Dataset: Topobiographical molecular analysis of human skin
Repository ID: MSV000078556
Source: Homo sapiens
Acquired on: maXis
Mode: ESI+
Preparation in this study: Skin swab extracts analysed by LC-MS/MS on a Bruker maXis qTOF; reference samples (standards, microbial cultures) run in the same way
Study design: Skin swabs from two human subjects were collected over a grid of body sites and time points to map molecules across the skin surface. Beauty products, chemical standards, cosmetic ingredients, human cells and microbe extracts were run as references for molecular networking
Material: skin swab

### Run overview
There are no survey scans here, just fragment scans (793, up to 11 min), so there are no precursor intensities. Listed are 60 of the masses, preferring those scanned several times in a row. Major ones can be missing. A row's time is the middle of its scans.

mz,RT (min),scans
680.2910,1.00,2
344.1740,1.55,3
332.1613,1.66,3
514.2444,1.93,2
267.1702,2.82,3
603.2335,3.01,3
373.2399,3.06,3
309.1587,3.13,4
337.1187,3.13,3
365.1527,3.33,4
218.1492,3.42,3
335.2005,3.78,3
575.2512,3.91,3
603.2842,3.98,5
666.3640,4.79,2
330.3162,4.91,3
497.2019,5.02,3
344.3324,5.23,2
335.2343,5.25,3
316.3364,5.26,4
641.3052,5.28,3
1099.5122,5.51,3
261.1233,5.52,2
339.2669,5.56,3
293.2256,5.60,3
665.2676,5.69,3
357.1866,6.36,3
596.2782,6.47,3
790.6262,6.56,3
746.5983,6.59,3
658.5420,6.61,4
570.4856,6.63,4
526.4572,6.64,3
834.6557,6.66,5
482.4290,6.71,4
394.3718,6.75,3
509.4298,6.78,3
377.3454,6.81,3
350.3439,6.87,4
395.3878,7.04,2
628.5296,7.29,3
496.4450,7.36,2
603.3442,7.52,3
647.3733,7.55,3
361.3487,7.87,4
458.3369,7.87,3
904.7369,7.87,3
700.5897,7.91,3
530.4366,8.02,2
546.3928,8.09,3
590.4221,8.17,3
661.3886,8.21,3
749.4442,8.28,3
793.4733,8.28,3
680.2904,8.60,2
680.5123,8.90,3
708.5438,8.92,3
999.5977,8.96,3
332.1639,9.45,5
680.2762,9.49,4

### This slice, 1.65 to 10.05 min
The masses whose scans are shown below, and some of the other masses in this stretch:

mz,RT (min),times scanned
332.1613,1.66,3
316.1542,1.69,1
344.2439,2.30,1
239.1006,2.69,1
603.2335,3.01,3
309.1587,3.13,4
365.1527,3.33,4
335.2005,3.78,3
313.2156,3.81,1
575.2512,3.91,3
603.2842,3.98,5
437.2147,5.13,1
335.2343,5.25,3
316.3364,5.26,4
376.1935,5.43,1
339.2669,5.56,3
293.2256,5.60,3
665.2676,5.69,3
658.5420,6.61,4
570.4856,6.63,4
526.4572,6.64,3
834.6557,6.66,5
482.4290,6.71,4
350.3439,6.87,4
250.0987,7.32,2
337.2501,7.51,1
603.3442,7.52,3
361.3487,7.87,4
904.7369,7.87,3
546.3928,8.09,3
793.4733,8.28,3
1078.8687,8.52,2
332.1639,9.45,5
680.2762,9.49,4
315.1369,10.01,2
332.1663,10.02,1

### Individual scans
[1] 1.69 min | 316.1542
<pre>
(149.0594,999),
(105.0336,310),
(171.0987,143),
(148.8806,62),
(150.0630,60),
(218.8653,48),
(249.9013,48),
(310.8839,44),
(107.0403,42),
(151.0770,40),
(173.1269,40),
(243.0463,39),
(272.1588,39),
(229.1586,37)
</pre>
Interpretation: Composition C18H22NO4+; not identified further.

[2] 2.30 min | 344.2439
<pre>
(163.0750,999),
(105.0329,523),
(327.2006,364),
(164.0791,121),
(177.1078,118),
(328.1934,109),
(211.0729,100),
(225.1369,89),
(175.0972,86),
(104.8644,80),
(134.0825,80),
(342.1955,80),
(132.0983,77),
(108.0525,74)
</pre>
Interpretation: Ion formula probably C18H34NO5+.

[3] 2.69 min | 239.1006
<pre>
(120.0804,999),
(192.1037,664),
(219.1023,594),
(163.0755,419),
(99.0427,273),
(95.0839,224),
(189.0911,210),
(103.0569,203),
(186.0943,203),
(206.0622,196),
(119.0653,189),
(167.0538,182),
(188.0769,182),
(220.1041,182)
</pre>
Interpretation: Ion formula probably C11H15N2O4+. A better scan would help confirm this.

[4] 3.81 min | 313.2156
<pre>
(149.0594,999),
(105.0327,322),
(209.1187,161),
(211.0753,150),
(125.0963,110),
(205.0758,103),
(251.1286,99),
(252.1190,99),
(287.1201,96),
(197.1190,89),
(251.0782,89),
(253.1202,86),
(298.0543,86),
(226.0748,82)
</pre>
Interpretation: Ion formula probably C21H29O2+.

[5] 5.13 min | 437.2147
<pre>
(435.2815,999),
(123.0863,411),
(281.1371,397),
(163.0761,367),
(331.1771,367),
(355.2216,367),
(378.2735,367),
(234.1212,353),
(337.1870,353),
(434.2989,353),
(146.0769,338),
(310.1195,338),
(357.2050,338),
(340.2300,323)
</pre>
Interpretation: Ion formula probably C27H30N2NaO2+. Another ion of the same compound would help confirm this.

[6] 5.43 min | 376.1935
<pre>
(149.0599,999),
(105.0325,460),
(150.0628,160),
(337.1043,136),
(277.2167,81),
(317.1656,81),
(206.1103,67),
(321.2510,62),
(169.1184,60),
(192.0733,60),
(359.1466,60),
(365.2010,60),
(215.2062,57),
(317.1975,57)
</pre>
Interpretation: C17H30NO8+; most likely C17H26O8 as [M+NH4]+. No structure assigned. Likely class: Benzene and substituted derivatives. A better scan would help confirm this.

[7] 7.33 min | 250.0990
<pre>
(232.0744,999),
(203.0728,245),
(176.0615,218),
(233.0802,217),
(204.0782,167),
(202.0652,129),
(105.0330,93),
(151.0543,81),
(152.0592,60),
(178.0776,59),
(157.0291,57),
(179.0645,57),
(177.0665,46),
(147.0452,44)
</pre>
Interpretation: Likely metal adduct ion.

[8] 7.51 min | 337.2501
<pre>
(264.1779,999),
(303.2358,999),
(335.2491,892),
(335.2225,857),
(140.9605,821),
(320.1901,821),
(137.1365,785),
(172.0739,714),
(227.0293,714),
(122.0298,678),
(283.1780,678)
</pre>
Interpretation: Composition C22H34NaO+; not identified further. Another ion of the same compound would help confirm this.

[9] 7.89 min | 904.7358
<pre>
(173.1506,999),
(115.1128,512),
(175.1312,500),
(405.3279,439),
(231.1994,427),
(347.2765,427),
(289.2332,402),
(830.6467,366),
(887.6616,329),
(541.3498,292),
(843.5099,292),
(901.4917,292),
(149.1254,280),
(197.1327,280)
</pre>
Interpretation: Ion formula probably C58H98NO6+.

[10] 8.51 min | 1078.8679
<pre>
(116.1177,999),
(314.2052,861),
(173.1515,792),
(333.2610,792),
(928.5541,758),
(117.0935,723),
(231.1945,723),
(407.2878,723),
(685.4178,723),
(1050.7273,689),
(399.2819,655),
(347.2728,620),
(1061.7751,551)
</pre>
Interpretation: Ion formula probably C71H116NO6+.

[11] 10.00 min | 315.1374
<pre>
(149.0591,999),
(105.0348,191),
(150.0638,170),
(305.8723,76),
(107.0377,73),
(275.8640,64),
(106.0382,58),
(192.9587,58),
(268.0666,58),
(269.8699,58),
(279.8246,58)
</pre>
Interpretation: Ion formula probably C16H24ClO4+. Another ion of the same compound would help confirm this.

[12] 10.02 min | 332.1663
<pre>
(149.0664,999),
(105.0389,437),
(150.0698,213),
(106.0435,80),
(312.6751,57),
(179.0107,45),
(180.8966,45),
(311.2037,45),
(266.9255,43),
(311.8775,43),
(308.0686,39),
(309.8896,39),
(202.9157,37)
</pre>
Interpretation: Composition C16H27ClNO4+; not identified further.

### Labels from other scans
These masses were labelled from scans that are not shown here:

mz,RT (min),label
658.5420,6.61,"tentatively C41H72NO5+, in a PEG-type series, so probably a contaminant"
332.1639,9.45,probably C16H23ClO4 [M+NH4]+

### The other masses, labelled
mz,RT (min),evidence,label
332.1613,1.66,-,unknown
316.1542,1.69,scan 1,C18H22NO4+
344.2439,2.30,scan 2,tentatively C18H34NO5+
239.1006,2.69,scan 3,tentatively C11H15N2O4+
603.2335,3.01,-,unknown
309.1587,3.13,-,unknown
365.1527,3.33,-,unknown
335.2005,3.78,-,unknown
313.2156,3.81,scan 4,tentatively C21H29O2+
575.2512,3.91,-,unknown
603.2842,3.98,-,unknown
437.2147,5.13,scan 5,tentatively C27H30N2NaO2+
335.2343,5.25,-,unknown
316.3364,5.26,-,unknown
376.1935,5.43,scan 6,probably C17H26O8 [M+NH4]+
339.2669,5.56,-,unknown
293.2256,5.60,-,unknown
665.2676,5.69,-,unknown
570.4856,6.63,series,"probably a PEG-type polymer or detergent, one of a series with steps of C2H4O"
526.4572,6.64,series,"probably a PEG-type polymer or detergent, one of a series with steps of C2H4O"
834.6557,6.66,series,"probably a PEG-type polymer or detergent, one of a series with steps of C2H4O"
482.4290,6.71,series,"probably a PEG-type polymer or detergent, one of a series with steps of C2H4O"
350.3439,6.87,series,"probably a PEG-type polymer or detergent, one of a series with steps of C2H4O"
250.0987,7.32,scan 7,probably a metal adduct ion
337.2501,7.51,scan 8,probably C22H34NaO+
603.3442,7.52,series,"probably a PEG-type polymer or detergent, one of a series with steps of C2H4O"
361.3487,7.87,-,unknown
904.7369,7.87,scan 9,tentatively C58H98NO6+
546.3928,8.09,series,"probably a PEG-type polymer or detergent, one of a series with steps of C2H4O"
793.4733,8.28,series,"probably a PEG-type polymer or detergent, one of a series with steps of C2H4O"
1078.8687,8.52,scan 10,tentatively C71H116NO6+
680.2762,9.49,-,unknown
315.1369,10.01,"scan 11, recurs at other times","tentatively C16H24ClO4+ (perhaps background, or a peak's tail)"
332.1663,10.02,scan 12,C16H27ClNO4+